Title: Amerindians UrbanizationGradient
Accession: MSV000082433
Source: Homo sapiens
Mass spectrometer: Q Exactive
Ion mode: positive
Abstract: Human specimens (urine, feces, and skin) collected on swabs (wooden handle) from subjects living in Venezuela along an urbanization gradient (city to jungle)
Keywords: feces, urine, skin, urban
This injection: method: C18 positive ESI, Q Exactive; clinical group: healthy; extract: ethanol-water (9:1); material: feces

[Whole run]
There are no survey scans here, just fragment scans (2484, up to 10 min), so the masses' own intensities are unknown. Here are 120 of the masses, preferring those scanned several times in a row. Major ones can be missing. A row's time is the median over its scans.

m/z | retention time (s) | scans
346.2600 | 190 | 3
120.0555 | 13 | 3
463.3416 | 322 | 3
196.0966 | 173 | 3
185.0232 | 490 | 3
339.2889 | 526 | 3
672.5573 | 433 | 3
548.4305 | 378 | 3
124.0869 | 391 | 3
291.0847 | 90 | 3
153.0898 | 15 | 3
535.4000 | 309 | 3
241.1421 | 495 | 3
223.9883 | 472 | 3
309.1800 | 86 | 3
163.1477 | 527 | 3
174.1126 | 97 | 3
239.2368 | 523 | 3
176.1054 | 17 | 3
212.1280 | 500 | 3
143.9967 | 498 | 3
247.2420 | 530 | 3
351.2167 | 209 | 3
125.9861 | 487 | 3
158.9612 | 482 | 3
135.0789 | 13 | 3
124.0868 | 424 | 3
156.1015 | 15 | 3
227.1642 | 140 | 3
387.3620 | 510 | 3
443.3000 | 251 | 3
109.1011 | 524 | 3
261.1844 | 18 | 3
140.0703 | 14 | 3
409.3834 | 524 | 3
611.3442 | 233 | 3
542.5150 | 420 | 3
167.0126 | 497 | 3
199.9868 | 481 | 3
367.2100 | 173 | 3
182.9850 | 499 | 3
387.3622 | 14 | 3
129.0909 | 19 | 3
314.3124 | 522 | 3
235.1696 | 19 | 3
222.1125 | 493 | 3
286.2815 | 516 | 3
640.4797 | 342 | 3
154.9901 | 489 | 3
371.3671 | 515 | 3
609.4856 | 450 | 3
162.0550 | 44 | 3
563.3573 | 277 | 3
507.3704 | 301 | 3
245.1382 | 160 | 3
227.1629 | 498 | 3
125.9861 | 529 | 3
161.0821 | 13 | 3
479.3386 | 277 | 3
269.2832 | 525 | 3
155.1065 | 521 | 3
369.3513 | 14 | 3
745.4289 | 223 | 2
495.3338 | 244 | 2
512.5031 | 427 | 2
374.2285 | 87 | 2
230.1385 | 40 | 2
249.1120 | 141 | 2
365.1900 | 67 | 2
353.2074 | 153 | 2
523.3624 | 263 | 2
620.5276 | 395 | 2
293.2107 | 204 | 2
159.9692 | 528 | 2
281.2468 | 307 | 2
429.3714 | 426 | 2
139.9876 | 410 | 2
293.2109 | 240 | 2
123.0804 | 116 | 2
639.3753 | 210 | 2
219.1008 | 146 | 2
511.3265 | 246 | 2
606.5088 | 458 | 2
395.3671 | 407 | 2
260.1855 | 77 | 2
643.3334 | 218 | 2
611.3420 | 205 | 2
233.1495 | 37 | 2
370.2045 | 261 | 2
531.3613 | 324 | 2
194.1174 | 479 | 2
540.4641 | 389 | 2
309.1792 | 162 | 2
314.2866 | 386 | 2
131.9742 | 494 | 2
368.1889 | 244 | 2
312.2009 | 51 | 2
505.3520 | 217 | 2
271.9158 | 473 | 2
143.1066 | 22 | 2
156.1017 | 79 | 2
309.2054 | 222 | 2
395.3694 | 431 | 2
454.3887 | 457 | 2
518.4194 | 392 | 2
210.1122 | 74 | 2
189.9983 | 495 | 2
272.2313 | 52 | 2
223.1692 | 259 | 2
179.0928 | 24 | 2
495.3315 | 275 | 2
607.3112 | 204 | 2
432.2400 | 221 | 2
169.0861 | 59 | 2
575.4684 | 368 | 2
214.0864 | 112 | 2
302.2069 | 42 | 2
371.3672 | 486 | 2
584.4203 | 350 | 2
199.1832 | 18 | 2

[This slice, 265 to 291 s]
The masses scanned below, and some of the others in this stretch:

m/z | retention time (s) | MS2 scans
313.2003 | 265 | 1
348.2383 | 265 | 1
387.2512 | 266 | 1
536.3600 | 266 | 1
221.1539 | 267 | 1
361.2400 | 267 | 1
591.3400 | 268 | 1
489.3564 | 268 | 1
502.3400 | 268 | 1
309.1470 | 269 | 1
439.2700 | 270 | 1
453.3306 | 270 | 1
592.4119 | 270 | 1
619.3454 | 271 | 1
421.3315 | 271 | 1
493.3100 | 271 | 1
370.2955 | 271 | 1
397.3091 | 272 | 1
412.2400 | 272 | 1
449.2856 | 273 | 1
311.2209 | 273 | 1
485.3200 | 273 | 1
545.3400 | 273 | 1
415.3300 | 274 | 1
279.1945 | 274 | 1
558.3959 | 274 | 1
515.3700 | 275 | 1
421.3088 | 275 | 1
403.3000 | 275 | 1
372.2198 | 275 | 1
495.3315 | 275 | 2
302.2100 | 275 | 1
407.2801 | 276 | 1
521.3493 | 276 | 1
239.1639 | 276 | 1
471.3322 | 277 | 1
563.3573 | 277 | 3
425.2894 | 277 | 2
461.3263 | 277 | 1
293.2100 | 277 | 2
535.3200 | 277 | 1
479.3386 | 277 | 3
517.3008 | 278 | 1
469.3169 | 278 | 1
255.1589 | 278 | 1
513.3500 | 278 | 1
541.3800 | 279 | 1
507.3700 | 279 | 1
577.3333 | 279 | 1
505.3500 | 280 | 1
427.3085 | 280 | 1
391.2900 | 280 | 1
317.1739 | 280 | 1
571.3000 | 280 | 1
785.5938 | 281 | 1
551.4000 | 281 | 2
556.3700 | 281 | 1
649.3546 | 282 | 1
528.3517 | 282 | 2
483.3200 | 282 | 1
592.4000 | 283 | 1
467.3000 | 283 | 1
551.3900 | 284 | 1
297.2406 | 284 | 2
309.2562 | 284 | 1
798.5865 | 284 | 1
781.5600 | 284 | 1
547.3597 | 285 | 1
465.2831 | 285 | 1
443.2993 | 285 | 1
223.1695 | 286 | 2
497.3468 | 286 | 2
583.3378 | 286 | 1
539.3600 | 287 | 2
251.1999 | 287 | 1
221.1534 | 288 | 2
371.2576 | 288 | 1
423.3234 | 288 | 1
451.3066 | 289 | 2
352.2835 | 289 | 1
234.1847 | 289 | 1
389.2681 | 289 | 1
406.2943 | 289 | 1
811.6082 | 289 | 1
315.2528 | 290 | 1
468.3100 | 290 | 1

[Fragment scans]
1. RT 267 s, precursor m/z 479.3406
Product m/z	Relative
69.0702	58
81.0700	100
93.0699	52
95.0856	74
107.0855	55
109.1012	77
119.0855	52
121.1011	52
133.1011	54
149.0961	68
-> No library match. No formula scored well. Fragments with one fitting formula: 119.0855 C9H11+, 109.1012 C8H13+, 107.0855 C8H11+, 95.0856 C7H11+, 93.0699 C7H9+, 81.0700 C6H9+, 69.0702 C5H9+.

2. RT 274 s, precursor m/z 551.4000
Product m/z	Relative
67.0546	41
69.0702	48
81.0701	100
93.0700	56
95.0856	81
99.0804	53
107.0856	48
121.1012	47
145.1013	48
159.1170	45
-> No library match. No formula scored well. Fragments with one fitting formula: 159.1170 C12H15+, 145.1013 C11H13+, 107.0856 C8H11+, 95.0856 C7H11+, 93.0700 C7H9+, 81.0701 C6H9+, 69.0702 C5H9+, 67.0546 C5H7+.

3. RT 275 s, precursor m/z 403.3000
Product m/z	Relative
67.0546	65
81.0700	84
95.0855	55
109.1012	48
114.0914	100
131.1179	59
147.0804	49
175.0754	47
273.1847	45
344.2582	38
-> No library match. No formula scored well. Fragments with one fitting formula: 109.1012 C8H13+, 95.0855 C7H11+, 81.0700 C6H9+, 67.0546 C5H7+.

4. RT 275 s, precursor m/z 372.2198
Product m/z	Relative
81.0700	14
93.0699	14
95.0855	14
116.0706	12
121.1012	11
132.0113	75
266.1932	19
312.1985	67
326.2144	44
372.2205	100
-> Ion C19H34NO4S+, likely [M+H]+ of C19H33NO4S; structure open. Estimated probability 0.88.
Peak assignments: 372.2205 = C19H34NO4S+ precursor; 326.2144 = C18H32NO2S+ loss of CH2O2; 312.1985 = C17H30NO2S+ loss of C2H4O2; 266.1932 = C16H28NS+; 132.0113 = C4H6NO2S+; 116.0706 = C5H10NO2+; 95.0855 = C7H11+; 93.0699 = C7H9+; 81.0700 = C6H9+

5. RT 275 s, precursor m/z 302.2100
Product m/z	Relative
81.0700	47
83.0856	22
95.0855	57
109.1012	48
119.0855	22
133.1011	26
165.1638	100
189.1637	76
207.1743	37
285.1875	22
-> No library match. Candidate ion formulas, none certain: C19H28NO2+ 0.90. If C19H28NO2+: peaks explained: 207.1743 C14H23O+, 189.1637 C14H21+, 165.1638 C12H21+, 119.0855 C9H11+, 109.1012 C8H13+, 95.0855 C7H11+, 83.0856 C6H11+, 81.0700 C6H9+.

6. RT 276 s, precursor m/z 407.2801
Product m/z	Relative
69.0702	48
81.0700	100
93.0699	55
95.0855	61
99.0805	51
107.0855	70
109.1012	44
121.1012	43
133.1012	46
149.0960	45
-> Ion formula C24H39O5+; adduct and structure open. Estimated probability 1.00. Class: Steroids and steroid derivatives.
Peak assignments: 149.0960 = C10H13O+; 109.1012 = C8H13+; 107.0855 = C8H11+; 99.0805 = C6H11O+; 95.0855 = C7H11+; 93.0699 = C7H9+; 81.0700 = C6H9+; 69.0702 = C5H9+

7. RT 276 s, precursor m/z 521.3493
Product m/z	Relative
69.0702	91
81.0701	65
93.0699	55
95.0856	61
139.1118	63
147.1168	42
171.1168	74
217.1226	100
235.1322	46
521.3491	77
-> Ion formula C30H49O7+; adduct and structure open. Another ion of the same compound would help confirm this. Estimated probability 0.91.
Peak assignments: 521.3491 = C30H49O7+ precursor; 235.1322 = C14H19O3+; 217.1226 = C14H17O2+; 171.1168 = C13H15+; 147.1168 = C11H15+; 139.1118 = C9H15O+; 95.0856 = C7H11+; 93.0699 = C7H9+; 81.0701 = C6H9+; 69.0702 = C5H9+

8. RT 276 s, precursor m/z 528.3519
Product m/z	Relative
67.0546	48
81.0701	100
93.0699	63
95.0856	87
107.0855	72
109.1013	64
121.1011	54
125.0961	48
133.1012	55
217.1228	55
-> Ion C28H50NO8+, likely [M+NH4]+ of C28H46O8; structure open. A better scan would help confirm this. Estimated probability 0.81.
Peak assignments: 217.1228 = C14H17O2+; 125.0961 = C8H13O+; 109.1013 = C8H13+; 107.0855 = C8H11+; 95.0856 = C7H11+; 93.0699 = C7H9+; 81.0701 = C6H9+; 67.0546 = C5H7+

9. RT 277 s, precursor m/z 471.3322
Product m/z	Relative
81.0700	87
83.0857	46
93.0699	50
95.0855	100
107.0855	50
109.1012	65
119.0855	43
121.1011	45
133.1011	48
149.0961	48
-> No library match. Candidate ion formulas, none certain: C26H47O7+ 0.44. Fragments with one fitting formula: 119.0855 C9H11+, 109.1012 C8H13+, 107.0855 C8H11+, 95.0855 C7H11+, 93.0699 C7H9+, 83.0857 C6H11+, 81.0700 C6H9+.

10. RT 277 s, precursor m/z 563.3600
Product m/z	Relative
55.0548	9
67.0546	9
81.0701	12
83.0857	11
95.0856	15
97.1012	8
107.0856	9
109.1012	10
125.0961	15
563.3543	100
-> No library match. No formula scored well. Fragments with one fitting formula: 109.1012 C8H13+, 107.0856 C8H11+, 97.1012 C7H13+, 95.0856 C7H11+, 83.0857 C6H11+, 81.0701 C6H9+, 67.0546 C5H7+, 55.0548 C4H7+.

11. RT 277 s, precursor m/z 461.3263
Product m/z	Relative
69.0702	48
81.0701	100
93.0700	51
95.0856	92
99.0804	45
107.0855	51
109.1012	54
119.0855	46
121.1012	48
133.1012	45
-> Level 3: related to the [M+H-H2O]+ ion of alisol A 24-acetate, CC(=O)OC(C(O)CC(C)C1=C2CC(O)C3C4(C)CCC(=O)C(C)(C)C4CCC3(C)C2(C)CC1)C(C)(C)O, with -C4H6 (-54.0470 Da). Ion formula C28H45O5+. The scaffold is a hypothesis.
Peak assignments: 119.0855 = C9H11+; 109.1012 = C8H13+; 107.0855 = C8H11+; 95.0856 = C7H11+; 93.0700 = C7H9+; 81.0701 = C6H9+; 69.0702 = C5H9+

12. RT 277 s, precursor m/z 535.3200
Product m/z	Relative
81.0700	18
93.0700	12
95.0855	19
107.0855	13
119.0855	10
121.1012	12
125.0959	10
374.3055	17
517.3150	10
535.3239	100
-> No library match. No formula scored well. Fragments with one fitting formula: 119.0855 C9H11+, 107.0855 C8H11+, 95.0855 C7H11+, 93.0700 C7H9+, 81.0700 C6H9+.

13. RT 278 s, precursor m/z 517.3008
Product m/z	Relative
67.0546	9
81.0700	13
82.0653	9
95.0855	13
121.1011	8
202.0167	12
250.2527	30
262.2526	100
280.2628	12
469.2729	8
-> Tentative composition C26H45O10+. Another ion of the same compound would help confirm this. Much of the strong signal is not assigned to this ion.

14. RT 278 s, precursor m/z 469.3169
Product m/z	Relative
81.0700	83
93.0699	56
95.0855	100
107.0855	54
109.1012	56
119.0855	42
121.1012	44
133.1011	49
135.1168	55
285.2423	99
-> Tentative composition C26H45O7+. Another ion of the same compound would help confirm this. Estimated probability 0.76.
Peak assignments: 285.2423 = C17H33O3+; 119.0855 = C9H11+; 109.1012 = C8H13+; 107.0855 = C8H11+; 95.0855 = C7H11+; 93.0699 = C7H9+; 81.0700 = C6H9+

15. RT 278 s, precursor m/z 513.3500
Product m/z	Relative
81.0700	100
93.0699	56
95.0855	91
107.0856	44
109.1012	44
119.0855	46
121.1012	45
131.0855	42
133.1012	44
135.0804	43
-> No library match. No formula scored well. Fragments with one fitting formula: 131.0855 C10H11+, 119.0855 C9H11+, 109.1012 C8H13+, 107.0856 C8H11+, 95.0855 C7H11+, 93.0699 C7H9+, 81.0700 C6H9+.

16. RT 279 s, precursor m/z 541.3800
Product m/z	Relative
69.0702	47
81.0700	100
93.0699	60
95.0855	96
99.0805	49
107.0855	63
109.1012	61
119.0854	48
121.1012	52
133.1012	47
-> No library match. No formula scored well. Fragments with one fitting formula: 119.0854 C9H11+, 109.1012 C8H13+, 107.0855 C8H11+, 95.0855 C7H11+, 93.0699 C7H9+, 81.0700 C6H9+, 69.0702 C5H9+.

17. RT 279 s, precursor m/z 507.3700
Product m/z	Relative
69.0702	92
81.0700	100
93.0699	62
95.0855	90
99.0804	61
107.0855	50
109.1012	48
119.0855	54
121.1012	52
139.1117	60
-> Ion formula C30H51O6+; adduct and structure open. Estimated probability 1.00.
Peak assignments: 139.1117 = C9H15O+; 119.0855 = C9H11+; 109.1012 = C8H13+; 107.0855 = C8H11+; 99.0804 = C6H11O+; 95.0855 = C7H11+; 93.0699 = C7H9+; 81.0700 = C6H9+; 69.0702 = C5H9+

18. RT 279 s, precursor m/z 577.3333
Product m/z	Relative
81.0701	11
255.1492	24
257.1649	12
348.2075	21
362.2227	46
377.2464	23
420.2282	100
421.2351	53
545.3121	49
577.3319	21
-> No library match. No formula scored well. Fragments with one fitting formula: 81.0701 C6H9+.

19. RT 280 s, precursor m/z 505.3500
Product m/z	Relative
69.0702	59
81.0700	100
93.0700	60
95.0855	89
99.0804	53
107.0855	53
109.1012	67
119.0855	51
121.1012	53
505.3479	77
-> Level 3: related to the [M+H]+ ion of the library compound, CC(C(O)C=CC(C)(C)O)C1CCC2(C)C3C(=O)C=C4C(CCC(O)C4(C)C)C3(C)CCC12C, with +O2 (+31.9898 Da). So [M+H]+ of C30H48O6. Likely change: two more oxygens. The link is tentative.
Peak assignments: 505.3479 = C30H49O6+ precursor; 119.0855 = C9H11+; 109.1012 = C8H13+; 107.0855 = C8H11+; 95.0855 = C7H11+; 93.0700 = C7H9+; 81.0700 = C6H9+; 69.0702 = C5H9+

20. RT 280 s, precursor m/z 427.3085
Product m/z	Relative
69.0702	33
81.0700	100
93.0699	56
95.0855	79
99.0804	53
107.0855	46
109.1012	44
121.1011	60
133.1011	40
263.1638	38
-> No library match. No formula scored well. Fragments with one fitting formula: 109.1012 C8H13+, 107.0855 C8H11+, 95.0855 C7H11+, 93.0699 C7H9+, 81.0700 C6H9+, 69.0702 C5H9+.

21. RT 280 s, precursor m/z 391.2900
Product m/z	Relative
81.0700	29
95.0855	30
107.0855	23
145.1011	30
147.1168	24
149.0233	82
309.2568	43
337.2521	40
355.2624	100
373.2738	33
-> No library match. No formula scored well. Fragments with one fitting formula: 147.1168 C11H15+, 145.1011 C11H13+, 107.0855 C8H11+, 95.0855 C7H11+, 81.0700 C6H9+.

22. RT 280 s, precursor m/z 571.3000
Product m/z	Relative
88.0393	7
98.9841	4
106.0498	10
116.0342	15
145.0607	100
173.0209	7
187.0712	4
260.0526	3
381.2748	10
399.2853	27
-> Tentative composition C24H48N2O11P+. Estimated probability 0.66. Class: Carboxylic acids and derivatives.
Peak assignments: 187.0712 = C7H11N2O4+; 173.0209 = C3H10O6P+; 145.0607 = C5H9N2O3+; 116.0342 = C4H6NO3+; 106.0498 = C3H8NO3+; 98.9841 = H4O4P+; 88.0393 = C3H6NO2+

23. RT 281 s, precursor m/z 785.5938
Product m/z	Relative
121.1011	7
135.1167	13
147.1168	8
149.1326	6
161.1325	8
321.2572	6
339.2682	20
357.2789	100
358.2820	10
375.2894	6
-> Ion formula C48H81O8+; adduct and structure open. Estimated probability 1.00. Class: Steroids and steroid derivatives.
Peak assignments: 375.2894 = C24H39O3+; 357.2789 = C24H37O2+; 339.2682 = C24H35O+; 321.2572 = C24H33+; 161.1325 = C12H17+; 149.1326 = C11H17+; 147.1168 = C11H15+

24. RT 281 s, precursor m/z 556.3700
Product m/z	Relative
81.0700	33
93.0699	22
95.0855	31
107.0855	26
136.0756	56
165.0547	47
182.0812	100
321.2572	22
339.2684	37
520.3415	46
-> Tentative composition C27H50N5O7+. The call may need more than this one scan. Estimated probability 0.64.
Peak assignments: 339.2684 = C24H35O+; 321.2572 = C24H33+; 182.0812 = C9H12NO3+; 165.0547 = C9H9O3+; 136.0756 = C8H10NO+; 107.0855 = C8H11+; 95.0855 = C7H11+; 93.0699 = C7H9+; 81.0700 = C6H9+

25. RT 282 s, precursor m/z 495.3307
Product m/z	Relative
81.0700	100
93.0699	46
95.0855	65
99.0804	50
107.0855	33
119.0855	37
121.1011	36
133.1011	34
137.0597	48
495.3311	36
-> Ion formula C28H47O7+; adduct and structure open. Estimated probability 0.99.
Peak assignments: 495.3311 = C28H47O7+ precursor; 137.0597 = C8H9O2+; 119.0855 = C9H11+; 107.0855 = C8H11+; 99.0804 = C6H11O+; 95.0855 = C7H11+; 93.0699 = C7H9+; 81.0700 = C6H9+
Possible structures for C28H46O7 [M+H]+ (probability): Pladienolide A, CCC(O)C(C)C1OC1CC(C)C=CC=C(C)C1OC(=O)CC(O)CCC(C)(O)C(O)C=CC1C 0.10; CCC(O)C(C)C1OC1CC(C)C=CC=CC1OC(=O)C(C)C(O)CCC(C)(O)C(O)C=CC1C 0.07; CCC(O)C(C)C1OC1CC(C)(O)C=CC=C(C)C1OC(=O)CC(O)CCC(C)(O)CC=CC1C 0.04; CCC(O)C(C)C1OC1CC(C)C=CC=C(C)C1OC(=O)CC(O)CCC(C)(O)CCC(=O)C1C 0.03; not listed 0.76

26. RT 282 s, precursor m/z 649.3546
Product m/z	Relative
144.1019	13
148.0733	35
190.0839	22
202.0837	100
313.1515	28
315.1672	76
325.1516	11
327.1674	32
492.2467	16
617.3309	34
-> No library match. No formula scored well. Mass differences fit CH4O to 617.3309.

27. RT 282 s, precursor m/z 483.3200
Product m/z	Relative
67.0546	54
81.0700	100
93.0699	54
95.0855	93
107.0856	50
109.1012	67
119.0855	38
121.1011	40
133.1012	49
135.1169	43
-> Tentative composition C22H48N2O7P+. Another ion of the same compound would help confirm this. Estimated probability 0.60.
Peak assignments: 119.0855 = C9H11+; 109.1012 = C8H13+; 107.0856 = C8H11+; 95.0855 = C7H11+; 93.0699 = C7H9+; 81.0700 = C6H9+; 67.0546 = C5H7+

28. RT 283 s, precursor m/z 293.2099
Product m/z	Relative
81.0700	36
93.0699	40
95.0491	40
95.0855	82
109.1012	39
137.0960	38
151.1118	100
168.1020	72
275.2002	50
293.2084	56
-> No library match. No formula scored well. Mass differences fit H2O to 275.2002. Fragments with one fitting formula: 109.1012 C8H13+, 95.0855 C7H11+, 93.0699 C7H9+, 81.0700 C6H9+.

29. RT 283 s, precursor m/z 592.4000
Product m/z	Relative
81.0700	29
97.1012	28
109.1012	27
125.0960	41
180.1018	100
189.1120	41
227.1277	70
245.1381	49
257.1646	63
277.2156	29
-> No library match. Candidate ion formulas, none certain: C30H59NO8P+ 0.09. Fragments with one fitting formula: 109.1012 C8H13+, 97.1012 C7H13+, 81.0700 C6H9+.

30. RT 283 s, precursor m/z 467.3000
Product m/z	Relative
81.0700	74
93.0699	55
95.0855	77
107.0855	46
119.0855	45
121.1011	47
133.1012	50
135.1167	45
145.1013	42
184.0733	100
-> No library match. Candidate ion formulas, none certain: C26H43O7+ 0.85; C27H39N4O3+ 0.11. If right, neutral C26H42O7, [M+H]+. If C26H43O7+: assigned product ions: 145.1013 C11H13+, 119.0855 C9H11+, 107.0855 C8H11+, 95.0855 C7H11+, 93.0699 C7H9+, 81.0700 C6H9+.

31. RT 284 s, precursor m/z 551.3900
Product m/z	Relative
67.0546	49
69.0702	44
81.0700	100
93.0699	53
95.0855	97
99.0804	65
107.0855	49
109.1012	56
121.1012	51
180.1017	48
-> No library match. Candidate ion formulas, none certain: C39H51O2+ 0.13; C32H55O7+ 0.11; C36H55O2S+ 0.11. Fragments with one fitting formula: 109.1012 C8H13+, 107.0855 C8H11+, 95.0855 C7H11+, 93.0699 C7H9+, 81.0700 C6H9+, 69.0702 C5H9+, 67.0546 C5H7+.

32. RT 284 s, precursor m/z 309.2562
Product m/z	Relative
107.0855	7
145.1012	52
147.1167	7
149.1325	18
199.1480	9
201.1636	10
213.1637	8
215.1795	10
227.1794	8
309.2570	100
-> Ion formula C23H33+; adduct and structure open. Possibly formed in the source. Estimated probability 0.94.
Peak assignments: 309.2570 = C23H33+ precursor; 227.1794 = C17H23+ loss of C6H10; 215.1795 = C16H23+ loss of C7H10; 213.1637 = C16H21+ loss of C7H12; 201.1636 = C15H21+; 199.1480 = C15H19+; 149.1325 = C11H17+; 147.1167 = C11H15+; 145.1012 = C11H13+; 107.0855 = C8H11+

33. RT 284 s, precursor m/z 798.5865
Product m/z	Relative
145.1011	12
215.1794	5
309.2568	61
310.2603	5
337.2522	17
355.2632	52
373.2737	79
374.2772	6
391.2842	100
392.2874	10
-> [2M+NH4]+ of C24H38O4; probably 12-Ketolithocholic acid, CC(CCC(=O)O)C1CCC2C3CCC4CC(O)CCC4(C)C3CC(=O)C12C or a near isomer. Estimated probability 0.77. Class: Steroids and steroid derivatives. Another ion of the same compound would help confirm this.
Peak assignments: 391.2842 = C24H39O4+; 373.2737 = C24H37O3+; 355.2632 = C24H35O2+; 337.2522 = C24H33O+; 309.2568 = C23H33+; 215.1794 = C16H23+; 145.1011 = C11H13+

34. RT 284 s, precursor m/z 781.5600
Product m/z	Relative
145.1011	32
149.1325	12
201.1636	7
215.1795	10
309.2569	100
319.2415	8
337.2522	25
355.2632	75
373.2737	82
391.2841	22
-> Elutes with scan 33, and together they fit one molecule, C24H38O4, as [2M+NH4]+ there and [2M+H]+ here. The ion is then C48H77O8+.
Peak assignments: 391.2841 = C24H39O4+; 373.2737 = C24H37O3+; 355.2632 = C24H35O2+; 337.2522 = C24H33O+; 319.2415 = C24H31+; 309.2569 = C23H33+; 215.1795 = C16H23+; 201.1636 = C15H21+; 149.1325 = C11H17+; 145.1011 = C11H13+

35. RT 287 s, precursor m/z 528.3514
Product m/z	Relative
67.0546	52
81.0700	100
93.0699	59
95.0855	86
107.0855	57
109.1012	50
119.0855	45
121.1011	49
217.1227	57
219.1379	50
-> Ion C28H50NO8+, likely [M+NH4]+ of C28H46O8; structure open. Estimated probability 0.88.
Peak assignments: 219.1379 = C14H19O2+; 217.1227 = C14H17O2+; 119.0855 = C9H11+; 109.1012 = C8H13+; 107.0855 = C8H11+; 95.0855 = C7H11+; 93.0699 = C7H9+; 81.0700 = C6H9+; 67.0546 = C5H7+

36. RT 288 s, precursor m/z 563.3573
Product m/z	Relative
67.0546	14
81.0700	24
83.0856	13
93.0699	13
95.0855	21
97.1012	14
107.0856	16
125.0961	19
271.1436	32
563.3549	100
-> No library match. Candidate ion formulas, none certain: C33H47N4O4+ 0.10. Fragments with one fitting formula: 107.0856 C8H11+, 97.1012 C7H13+, 95.0855 C7H11+, 93.0699 C7H9+, 83.0856 C6H11+, 81.0700 C6H9+, 67.0546 C5H7+.

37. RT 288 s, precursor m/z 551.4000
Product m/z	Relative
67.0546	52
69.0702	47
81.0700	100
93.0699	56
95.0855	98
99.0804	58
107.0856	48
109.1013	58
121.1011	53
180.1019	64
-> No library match. No formula scored well. Fragments with one fitting formula: 109.1013 C8H13+, 107.0856 C8H11+, 95.0855 C7H11+, 93.0699 C7H9+, 81.0700 C6H9+, 69.0702 C5H9+, 67.0546 C5H7+.

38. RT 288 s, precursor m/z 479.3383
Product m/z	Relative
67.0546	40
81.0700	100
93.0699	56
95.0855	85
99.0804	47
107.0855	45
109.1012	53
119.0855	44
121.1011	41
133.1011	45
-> Ion C28H47O6+, likely [M+H]+ of C28H46O6; structure open. Estimated probability 0.82.
Peak assignments: 119.0855 = C9H11+; 109.1012 = C8H13+; 107.0855 = C8H11+; 99.0804 = C6H11O+; 95.0855 = C7H11+; 93.0699 = C7H9+; 81.0700 = C6H9+; 67.0546 = C5H7+

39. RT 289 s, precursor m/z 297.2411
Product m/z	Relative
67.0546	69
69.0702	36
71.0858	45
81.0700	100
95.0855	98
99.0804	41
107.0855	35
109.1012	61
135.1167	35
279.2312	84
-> Tentative composition C18H33O3+. A better scan would help confirm this. Estimated probability 0.77.
Peak assignments: 279.2312 = C18H31O2+ loss of H2O; 109.1012 = C8H13+; 107.0855 = C8H11+; 99.0804 = C6H11O+; 95.0855 = C7H11+; 81.0700 = C6H9+; 71.0858 = C5H11+; 69.0702 = C5H9+; 67.0546 = C5H7+

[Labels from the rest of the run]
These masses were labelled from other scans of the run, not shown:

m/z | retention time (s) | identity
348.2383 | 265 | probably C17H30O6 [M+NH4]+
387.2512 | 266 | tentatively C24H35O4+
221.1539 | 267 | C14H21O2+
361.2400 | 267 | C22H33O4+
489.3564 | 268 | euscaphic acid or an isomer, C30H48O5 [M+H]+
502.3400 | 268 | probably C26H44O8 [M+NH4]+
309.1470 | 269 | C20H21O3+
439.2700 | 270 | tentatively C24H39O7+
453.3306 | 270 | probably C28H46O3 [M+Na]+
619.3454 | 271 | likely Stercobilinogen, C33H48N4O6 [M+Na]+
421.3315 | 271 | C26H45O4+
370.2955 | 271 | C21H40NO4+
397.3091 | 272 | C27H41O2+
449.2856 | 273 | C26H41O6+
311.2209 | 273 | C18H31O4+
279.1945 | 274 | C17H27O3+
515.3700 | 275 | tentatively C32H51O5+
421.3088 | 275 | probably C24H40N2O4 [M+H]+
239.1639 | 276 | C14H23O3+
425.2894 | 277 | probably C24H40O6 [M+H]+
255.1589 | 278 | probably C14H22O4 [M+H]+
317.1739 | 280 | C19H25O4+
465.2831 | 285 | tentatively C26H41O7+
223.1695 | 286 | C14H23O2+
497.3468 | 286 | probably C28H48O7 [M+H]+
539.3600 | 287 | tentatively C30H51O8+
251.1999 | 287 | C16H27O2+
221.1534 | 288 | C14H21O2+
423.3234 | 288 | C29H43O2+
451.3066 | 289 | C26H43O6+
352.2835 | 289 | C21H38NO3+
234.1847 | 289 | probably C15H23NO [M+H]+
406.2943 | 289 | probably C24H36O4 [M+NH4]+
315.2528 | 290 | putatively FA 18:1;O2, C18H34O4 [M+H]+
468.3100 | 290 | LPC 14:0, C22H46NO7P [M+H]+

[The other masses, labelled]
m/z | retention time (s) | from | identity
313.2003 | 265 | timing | probably [M+H-H2O]+ of the molecule that gives 348.2383 (C17H30O6)
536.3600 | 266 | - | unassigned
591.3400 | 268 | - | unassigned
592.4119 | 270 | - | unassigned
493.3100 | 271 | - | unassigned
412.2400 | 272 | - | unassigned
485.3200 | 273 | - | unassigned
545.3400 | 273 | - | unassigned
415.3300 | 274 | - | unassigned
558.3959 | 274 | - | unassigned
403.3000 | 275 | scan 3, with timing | probably [M+H-H2O]+ of the molecule that gives 421.3088 (C24H40N2O4)
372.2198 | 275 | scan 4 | probably C19H33NO4S [M+H]+
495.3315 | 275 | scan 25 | C28H47O7+
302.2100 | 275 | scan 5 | unassigned
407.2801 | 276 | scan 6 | C24H39O5+
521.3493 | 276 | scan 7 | probably C30H49O7+
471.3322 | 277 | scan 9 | unassigned
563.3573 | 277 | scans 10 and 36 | unassigned
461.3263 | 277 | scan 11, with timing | probably [M+H-H2O]+ of the molecule that gives 479.3386 (C28H46O6)
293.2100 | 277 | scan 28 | unassigned
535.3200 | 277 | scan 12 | unassigned
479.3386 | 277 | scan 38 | probably C28H46O6 [M+H]+
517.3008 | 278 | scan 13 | tentatively C26H45O10+ (the spectrum may be mixed)
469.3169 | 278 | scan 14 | tentatively C26H45O7+
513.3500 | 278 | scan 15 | unassigned
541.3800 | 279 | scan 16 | unassigned
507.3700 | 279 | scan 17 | C30H51O6+
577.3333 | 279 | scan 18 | unassigned
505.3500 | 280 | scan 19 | probably C30H48O6 [M+H]+
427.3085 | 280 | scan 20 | unassigned
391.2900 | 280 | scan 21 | unassigned
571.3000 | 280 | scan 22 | tentatively C24H48N2O11P+
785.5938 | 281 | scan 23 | C48H81O8+
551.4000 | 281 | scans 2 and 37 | unassigned
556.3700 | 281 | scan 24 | tentatively C27H50N5O7+
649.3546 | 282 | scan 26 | unassigned
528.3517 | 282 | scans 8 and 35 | probably C28H46O8 [M+NH4]+
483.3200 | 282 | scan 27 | tentatively C22H48N2O7P+
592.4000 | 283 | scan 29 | unassigned
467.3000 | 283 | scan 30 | unassigned
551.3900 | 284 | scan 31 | unassigned
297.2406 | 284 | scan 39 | tentatively C18H33O3+
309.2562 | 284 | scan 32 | probably C23H33+
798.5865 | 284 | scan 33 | likely 12-Ketolithocholic acid or an isomer, C24H38O4 [2M+NH4]+
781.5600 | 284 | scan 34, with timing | probably [2M+H]+ of the molecule that gives 798.5865 (likely 12-Ketolithocholic acid or an isomer)
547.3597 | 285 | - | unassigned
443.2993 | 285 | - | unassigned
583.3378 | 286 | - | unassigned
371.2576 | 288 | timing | probably [M+H-H2O]+ of the molecule that gives 406.2943 (C24H36O4)
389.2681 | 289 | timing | probably [M+H]+ of the molecule that gives 406.2943 (C24H36O4)
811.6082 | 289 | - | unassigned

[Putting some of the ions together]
- At 265 s, 2 masses probably come from one molecule, C17H30O6: 348.2383 [M+NH4]+ and 313.2003 [M+H-H2O]+.
- At 275 s, 2 masses probably come from one molecule, C24H40N2O4: 421.3088 [M+H]+ and 403.3000 [M+H-H2O]+.
- At 277 s, 2 masses probably come from one molecule, C28H46O6: 479.3386 [M+H]+ and 461.3263 [M+H-H2O]+.
- At 284 s, 2 masses probably come from one molecule, likely 12-Ketolithocholic acid or an isomer (C24H38O4): 798.5865 [2M+NH4]+ and 781.5600 [2M+H]+.
- At 289 s, 3 masses probably come from one molecule, C24H36O4: 406.2943 [M+NH4]+, 389.2681 [M+H]+ and 371.2576 [M+H-H2O]+.